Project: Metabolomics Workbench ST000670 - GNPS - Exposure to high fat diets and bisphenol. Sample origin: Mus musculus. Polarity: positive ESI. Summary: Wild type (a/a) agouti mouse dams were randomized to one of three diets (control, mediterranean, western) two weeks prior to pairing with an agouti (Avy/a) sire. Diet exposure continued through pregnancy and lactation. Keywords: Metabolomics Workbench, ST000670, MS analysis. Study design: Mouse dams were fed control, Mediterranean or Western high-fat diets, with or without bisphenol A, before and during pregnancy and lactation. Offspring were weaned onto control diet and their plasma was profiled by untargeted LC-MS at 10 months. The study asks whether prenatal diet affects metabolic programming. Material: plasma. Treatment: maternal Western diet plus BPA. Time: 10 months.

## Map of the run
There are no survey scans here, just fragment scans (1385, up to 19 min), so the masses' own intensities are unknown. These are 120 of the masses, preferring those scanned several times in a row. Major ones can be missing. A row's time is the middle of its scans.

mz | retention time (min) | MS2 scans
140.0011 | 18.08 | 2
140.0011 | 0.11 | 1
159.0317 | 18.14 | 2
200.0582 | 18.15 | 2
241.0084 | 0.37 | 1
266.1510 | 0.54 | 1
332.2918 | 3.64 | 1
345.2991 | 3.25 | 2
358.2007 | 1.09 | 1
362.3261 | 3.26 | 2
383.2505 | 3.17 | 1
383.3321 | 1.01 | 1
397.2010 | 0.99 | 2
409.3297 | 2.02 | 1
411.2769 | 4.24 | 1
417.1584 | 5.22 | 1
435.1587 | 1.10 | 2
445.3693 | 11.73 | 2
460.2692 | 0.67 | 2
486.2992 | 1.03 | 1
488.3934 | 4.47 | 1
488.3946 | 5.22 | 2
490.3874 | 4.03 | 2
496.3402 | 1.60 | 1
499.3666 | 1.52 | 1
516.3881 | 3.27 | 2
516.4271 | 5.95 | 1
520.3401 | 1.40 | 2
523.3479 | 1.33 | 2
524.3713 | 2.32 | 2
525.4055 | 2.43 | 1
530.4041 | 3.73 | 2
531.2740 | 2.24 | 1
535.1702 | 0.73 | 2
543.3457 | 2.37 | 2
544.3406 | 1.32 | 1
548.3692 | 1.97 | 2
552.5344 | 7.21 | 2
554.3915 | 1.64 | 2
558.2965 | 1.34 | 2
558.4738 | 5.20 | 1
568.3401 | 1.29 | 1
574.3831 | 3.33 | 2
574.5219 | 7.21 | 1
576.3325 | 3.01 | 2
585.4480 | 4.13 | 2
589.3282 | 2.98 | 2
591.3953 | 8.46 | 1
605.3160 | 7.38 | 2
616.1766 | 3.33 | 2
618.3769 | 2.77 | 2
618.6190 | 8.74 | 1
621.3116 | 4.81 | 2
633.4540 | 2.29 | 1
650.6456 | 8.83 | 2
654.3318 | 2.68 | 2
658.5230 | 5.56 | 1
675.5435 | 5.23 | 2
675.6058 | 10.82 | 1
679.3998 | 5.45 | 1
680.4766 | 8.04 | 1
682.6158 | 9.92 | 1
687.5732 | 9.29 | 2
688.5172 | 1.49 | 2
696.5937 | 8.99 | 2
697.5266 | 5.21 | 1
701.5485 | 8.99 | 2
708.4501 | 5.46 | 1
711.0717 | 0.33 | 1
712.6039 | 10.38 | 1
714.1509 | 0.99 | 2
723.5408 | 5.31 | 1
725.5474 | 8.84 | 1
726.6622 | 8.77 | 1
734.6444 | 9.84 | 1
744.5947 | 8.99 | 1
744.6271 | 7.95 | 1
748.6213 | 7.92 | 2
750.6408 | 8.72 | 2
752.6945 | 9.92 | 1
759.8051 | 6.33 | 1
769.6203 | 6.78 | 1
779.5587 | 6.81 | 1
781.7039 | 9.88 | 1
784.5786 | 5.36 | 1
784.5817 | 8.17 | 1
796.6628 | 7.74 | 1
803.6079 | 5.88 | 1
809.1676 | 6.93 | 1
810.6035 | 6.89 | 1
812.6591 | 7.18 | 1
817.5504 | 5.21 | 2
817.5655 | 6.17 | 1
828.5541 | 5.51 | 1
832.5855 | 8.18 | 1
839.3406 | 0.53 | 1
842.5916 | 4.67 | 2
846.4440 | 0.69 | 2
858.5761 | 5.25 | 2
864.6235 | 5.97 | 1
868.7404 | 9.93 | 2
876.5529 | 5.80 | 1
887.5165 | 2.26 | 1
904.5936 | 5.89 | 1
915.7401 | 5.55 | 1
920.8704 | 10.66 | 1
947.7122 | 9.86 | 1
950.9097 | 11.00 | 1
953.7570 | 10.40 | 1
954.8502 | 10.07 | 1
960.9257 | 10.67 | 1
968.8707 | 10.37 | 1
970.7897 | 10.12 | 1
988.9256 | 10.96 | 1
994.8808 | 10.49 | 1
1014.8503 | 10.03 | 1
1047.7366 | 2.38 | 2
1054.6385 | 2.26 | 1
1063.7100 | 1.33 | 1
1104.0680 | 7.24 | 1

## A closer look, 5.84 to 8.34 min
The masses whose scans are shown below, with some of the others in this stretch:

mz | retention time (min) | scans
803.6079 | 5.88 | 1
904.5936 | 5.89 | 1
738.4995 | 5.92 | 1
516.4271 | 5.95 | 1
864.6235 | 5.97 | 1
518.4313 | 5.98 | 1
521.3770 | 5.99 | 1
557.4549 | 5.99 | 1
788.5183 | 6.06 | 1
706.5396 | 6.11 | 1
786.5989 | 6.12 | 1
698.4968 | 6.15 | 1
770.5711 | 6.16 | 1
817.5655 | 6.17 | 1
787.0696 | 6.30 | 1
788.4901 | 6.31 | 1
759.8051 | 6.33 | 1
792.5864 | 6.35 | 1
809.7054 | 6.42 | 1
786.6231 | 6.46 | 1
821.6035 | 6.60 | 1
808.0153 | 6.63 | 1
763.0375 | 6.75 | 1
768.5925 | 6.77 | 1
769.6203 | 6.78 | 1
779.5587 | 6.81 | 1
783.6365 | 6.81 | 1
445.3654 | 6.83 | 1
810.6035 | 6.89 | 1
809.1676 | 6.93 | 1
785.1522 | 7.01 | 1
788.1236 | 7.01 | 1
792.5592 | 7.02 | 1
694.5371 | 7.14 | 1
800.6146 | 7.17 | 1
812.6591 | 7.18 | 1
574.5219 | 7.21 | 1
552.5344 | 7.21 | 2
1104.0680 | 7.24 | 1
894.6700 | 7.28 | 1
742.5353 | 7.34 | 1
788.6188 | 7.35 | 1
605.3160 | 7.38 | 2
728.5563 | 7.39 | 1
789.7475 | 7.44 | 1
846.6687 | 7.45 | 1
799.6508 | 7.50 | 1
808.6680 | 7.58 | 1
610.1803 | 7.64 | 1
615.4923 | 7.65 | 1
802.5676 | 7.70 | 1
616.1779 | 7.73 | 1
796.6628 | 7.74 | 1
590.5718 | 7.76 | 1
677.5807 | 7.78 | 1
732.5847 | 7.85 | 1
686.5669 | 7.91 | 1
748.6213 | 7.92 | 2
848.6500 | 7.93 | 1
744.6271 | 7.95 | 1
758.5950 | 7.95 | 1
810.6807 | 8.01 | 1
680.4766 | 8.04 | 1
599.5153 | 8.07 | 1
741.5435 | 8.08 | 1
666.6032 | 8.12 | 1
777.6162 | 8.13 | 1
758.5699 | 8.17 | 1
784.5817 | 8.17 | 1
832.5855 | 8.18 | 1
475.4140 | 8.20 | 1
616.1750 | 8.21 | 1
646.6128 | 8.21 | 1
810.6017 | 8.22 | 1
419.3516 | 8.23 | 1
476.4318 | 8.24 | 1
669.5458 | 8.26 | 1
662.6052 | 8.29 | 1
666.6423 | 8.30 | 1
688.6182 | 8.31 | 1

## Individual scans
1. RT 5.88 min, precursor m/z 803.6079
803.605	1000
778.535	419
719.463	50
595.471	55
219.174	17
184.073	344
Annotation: Ion formula probably C47H84N2O6P+.

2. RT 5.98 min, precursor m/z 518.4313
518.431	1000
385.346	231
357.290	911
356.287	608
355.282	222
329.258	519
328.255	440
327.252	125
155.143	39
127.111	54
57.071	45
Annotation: Ion formula probably C29H58NO6+. What was isolated is the M+2 isotope of that ion.

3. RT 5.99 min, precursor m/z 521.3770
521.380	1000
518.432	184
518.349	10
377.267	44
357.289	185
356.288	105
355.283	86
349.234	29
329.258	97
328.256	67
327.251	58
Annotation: Ion formula probably C29H54NaO6+. Another ion of the same compound would help confirm this.

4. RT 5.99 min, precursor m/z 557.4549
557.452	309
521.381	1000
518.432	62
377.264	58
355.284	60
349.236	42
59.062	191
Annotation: Ion formula probably C31H61N2O6+. Another ion of the same compound would help confirm this. Much of the strong signal is not assigned to this ion.

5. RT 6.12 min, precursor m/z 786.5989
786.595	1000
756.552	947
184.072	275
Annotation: Ion formula probably C44H85NO8P+.
Annotated peaks:
184.072: C5H15NO4P+
756.552: C42H79NO8P+ loss of C2H6
786.595: precursor

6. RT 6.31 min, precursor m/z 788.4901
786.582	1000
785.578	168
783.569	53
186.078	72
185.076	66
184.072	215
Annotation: Ion formula probably C42H72NNaO9P+. Another ion of the same compound would help confirm this. Much of the strong signal is not assigned to this ion.

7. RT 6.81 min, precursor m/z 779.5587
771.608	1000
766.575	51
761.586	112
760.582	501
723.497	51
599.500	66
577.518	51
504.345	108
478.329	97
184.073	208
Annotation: Ion formula probably C40H80N2O10P+. Much of the strong signal is not assigned to this ion.

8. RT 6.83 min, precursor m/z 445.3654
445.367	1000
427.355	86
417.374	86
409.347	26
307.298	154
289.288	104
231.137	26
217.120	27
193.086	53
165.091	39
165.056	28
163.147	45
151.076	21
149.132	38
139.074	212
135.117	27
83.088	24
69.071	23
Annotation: Composition C29H49O3+; not identified further.
Annotated peaks:
135.117: C10H15+
149.132: C11H17+
151.076: C9H11O2+
163.147: C12H19+
165.056: C9H9O3+
165.091: C10H13O2+
193.086: C11H13O3+
231.137: C15H19O2+
289.288: C21H37+
307.298: C21H39O+
409.347: C29H45O+ loss of 2 H2O
417.374: C28H49O2+ loss of CO
427.355: C29H47O2+ loss of H2O
445.367: precursor

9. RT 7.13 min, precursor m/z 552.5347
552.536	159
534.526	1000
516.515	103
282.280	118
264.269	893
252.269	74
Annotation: Fragments are those of a ceramide. Mass fits Cer 18:1;O2/17:0, C35H69NO3, as [M+H]+.
Annotated peaks:
252.269: C17H34N+
264.269: C18H34N+
282.280: C18H36NO+
516.515: C35H66NO+ loss of 2 H2O
534.526: C35H68NO2+ loss of H2O
552.536: precursor

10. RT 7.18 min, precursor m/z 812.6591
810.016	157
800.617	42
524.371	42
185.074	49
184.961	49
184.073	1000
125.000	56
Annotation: Ion formula probably C47H91NO7P+.
Annotated peaks:
125.000: C2H6O4P+
184.073: C5H15NO4P+
524.371: C26H55NO7P+

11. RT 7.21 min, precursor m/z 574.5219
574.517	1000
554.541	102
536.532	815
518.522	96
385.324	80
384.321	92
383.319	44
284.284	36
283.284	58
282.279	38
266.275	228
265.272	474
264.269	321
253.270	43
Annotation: Composition C35H69NNaO3+; not identified further. This scan alone may not settle the call.

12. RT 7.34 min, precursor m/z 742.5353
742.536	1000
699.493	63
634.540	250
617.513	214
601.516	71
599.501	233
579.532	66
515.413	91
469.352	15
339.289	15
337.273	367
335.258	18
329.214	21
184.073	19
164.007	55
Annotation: Ion formula probably C39H78NNaO8P+.
Annotated peaks:
164.007: C2H8NNaO4P+
601.516: C37H70NaO4+
617.513: C37H70NaO5+
699.493: C37H73NaO8P+ loss of C2H5N
742.536: precursor

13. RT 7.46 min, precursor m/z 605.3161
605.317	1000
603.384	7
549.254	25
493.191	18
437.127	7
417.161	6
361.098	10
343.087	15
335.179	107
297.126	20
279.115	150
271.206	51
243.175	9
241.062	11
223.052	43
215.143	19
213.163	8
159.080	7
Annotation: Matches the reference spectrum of Bis (2,4-di-tert-butylphenyl) pentaerythritol diphosphite. Formula C33H50O6P2, ion [M+H]+, structure CC(C)(C)c1ccc(OP2OCC3(CO2)COP(Oc2ccc(C(C)(C)C)cc2C(C)(C)C)OC3)c(C(C)(C)C)c1.
Annotated peaks:
159.080: C11H11O+
213.163: C16H21+
215.143: C15H19O+
223.052: C11H12O3P+
243.175: C17H23O+
271.206: C19H27O+
335.179: C19H28O3P+
605.317: precursor

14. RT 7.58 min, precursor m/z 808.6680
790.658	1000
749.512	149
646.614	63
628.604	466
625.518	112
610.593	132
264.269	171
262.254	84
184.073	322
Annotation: Mass differences fit H2O to 790.658, C6H12O6 to 628.604.

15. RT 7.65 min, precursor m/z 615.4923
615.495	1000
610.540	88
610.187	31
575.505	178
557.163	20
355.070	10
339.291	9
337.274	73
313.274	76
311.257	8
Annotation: Ion formula probably C37H68NaO5+.
Annotated peaks:
313.274: C19H37O3+
339.291: C21H39O3+
615.495: precursor

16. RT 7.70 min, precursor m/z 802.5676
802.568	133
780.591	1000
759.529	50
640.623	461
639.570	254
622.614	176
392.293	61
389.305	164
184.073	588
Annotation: Ion formula probably C45H82NNaO7P+. Another ion of the same compound would help confirm this.

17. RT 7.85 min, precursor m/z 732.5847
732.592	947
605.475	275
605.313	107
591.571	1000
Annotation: Formula candidates: C41H83NO7P+, score 0.16.

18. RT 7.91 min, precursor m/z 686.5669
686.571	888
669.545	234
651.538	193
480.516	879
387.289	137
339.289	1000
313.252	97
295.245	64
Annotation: Formula candidates: C43H76NO5+, score 0.15.

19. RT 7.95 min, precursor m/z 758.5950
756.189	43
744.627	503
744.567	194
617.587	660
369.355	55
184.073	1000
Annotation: Ion formula probably C43H83NO7P+. What was isolated is the M+2 isotope of that ion.

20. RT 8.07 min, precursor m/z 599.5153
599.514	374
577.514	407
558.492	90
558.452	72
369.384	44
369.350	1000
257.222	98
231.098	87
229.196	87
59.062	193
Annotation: Ion formula probably C38H67N2O3+. Another ion of the same compound would help confirm this.
Annotated peaks:
229.196: C17H25+
257.222: C14H29N2O2+
369.384: C23H49N2O+
558.492: C36H64NO3+ loss of C2H3N
599.514: precursor

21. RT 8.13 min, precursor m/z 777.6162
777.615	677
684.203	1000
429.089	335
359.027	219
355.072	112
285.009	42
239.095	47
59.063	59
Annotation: Likely siloxane background ion.

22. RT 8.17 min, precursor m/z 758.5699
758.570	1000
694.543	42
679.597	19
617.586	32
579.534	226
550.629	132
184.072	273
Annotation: PC 34:2, C42H80NO8P, [M+H]+; phosphatidylcholine by its class-specific fragments.
Annotated peaks:
184.072: C5H15NO4P+
579.534: C37H71O4+
617.586: C41H77O3+
694.543: C37H77NO8P+ loss of C5H4
758.570: precursor

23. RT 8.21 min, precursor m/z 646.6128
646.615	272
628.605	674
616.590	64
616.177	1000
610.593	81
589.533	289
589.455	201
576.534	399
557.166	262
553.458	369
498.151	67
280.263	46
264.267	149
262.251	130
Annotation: Composition C42H80NO3+; not identified further. This scan alone may not settle the call. Much of the strong signal is not assigned to this ion.

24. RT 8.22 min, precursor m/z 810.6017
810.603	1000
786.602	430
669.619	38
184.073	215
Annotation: Ion formula probably C46H85NO8P+.

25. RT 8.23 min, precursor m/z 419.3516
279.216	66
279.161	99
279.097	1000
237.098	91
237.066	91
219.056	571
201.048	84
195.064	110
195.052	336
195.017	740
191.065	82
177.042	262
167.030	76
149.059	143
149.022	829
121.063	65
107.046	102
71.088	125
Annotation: Composition C27H47O3+; not identified further. May be an in-source fragment. Much of the strong signal is not assigned to this ion.

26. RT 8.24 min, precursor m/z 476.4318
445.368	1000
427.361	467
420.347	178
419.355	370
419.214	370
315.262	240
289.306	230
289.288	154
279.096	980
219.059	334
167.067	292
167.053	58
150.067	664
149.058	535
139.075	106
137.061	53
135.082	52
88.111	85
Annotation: Fragments with one fitting formula: 135.082 C9H11O+, 88.111 C5H14N+.

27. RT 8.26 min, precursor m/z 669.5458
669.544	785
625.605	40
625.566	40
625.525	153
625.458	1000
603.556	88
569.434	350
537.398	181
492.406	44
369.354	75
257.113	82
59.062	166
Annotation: Ion formula probably C41H74NaO5+. This scan alone may not settle the call. Much of the strong signal is not assigned to this ion.

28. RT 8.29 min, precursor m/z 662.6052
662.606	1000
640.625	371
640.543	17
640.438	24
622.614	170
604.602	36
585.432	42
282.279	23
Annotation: Likely inorganic or metal-containing ion.

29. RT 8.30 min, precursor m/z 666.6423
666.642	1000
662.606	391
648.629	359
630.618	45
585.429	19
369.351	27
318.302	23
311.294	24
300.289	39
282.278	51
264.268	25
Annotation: Composition C42H84NO4+; not identified further. Class: Sphingolipids.
Annotated peaks:
264.268: C18H34N+
282.278: C18H36NO+
300.289: C18H38NO2+
311.294: C20H39O2+
318.302: C18H40NO3+
630.618: C42H80NO2+ loss of 2 H2O
648.629: C42H82NO3+ loss of H2O
666.642: precursor

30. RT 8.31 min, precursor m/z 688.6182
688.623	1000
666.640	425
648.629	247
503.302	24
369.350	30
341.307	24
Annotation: Composition C42H83NNaO4+; not identified further. Another ion of the same compound would help confirm this.

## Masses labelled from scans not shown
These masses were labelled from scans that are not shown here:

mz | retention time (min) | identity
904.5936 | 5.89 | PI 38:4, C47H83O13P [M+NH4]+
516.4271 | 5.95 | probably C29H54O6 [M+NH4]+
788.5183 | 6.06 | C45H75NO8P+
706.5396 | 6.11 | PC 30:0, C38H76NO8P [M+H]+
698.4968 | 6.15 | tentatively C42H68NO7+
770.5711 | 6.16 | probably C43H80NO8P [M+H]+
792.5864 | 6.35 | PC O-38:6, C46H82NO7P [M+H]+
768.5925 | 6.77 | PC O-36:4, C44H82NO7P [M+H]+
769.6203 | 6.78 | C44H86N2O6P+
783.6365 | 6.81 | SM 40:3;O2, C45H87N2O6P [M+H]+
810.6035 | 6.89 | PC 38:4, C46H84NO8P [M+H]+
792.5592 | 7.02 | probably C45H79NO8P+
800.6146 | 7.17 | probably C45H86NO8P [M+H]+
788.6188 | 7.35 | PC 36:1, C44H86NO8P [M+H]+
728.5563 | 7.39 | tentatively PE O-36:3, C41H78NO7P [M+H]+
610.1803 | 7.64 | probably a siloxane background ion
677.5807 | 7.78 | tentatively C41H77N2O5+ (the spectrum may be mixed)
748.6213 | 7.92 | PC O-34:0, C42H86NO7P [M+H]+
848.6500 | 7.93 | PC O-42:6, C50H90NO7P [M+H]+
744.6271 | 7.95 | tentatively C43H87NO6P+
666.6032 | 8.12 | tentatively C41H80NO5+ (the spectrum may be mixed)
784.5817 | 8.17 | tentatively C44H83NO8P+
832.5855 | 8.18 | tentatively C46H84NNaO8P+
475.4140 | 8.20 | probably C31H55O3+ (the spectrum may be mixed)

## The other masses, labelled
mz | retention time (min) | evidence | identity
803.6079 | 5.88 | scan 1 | tentatively C47H84N2O6P+
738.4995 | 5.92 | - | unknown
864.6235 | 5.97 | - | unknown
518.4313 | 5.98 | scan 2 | perhaps an isotope peak of C29H58NO6+
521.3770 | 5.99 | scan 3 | tentatively C29H54NaO6+
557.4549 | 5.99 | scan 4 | tentatively C31H61N2O6+ (the spectrum may be mixed)
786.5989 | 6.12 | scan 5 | tentatively C44H85NO8P+
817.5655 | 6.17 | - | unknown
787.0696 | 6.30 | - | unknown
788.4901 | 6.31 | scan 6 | tentatively C42H72NNaO9P+ (the spectrum may be mixed)
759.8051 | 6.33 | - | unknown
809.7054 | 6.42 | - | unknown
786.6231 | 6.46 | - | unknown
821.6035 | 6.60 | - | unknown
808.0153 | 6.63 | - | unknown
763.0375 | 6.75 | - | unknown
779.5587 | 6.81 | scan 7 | tentatively C40H80N2O10P+ (the spectrum may be mixed)
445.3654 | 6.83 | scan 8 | C29H49O3+
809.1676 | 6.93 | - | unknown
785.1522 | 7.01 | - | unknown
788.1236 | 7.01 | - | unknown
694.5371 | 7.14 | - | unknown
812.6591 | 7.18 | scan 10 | tentatively C47H91NO7P+
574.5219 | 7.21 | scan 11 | probably C35H69NNaO3+
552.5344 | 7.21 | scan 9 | Cer 18:1;O2/17:0, C35H69NO3 [M+H]+
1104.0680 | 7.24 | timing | probably [2M+H]+ of the molecule that gives 552.5344 (Cer 18:1;O2/17:0)
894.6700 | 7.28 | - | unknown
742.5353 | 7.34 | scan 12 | tentatively C39H78NNaO8P+
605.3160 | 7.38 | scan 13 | putatively Bis (2,4-di-tert-butylphenyl) pentaerythritol diphosphite, C33H50O6P2 [M+H]+, usually a lab contaminant
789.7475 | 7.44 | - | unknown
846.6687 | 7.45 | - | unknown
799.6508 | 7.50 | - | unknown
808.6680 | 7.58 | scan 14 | unknown
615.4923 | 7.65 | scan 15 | tentatively C37H68NaO5+
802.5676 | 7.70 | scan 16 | tentatively C45H82NNaO7P+
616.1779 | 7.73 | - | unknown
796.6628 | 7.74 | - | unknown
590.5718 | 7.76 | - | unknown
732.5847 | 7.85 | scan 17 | unknown
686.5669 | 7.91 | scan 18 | unknown
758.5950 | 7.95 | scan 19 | perhaps an isotope peak of C43H83NO7P+
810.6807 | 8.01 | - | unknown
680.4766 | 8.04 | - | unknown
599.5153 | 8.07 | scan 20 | tentatively C38H67N2O3+
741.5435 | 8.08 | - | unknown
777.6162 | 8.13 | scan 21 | probably a siloxane background ion
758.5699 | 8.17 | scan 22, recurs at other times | PC 34:2, C42H80NO8P [M+H]+ (perhaps background, or a peak's tail)
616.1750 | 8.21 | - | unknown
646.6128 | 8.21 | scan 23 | probably C42H80NO3+ (the spectrum may be mixed)
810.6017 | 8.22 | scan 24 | tentatively C46H85NO8P+
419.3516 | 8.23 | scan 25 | probably C27H47O3+ (the spectrum may be mixed)
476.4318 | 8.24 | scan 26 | unknown
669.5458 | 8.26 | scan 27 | tentatively C41H74NaO5+ (the spectrum may be mixed)
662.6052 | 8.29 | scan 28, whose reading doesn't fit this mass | unknown
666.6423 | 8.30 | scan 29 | C42H84NO4+
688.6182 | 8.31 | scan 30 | probably C42H83NNaO4+

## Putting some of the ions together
- At 7.21 min, 2 masses probably come from one molecule, Cer 18:1;O2/17:0 (C35H69NO3): 552.5344 [M+H]+ and 1104.0680 [2M+H]+.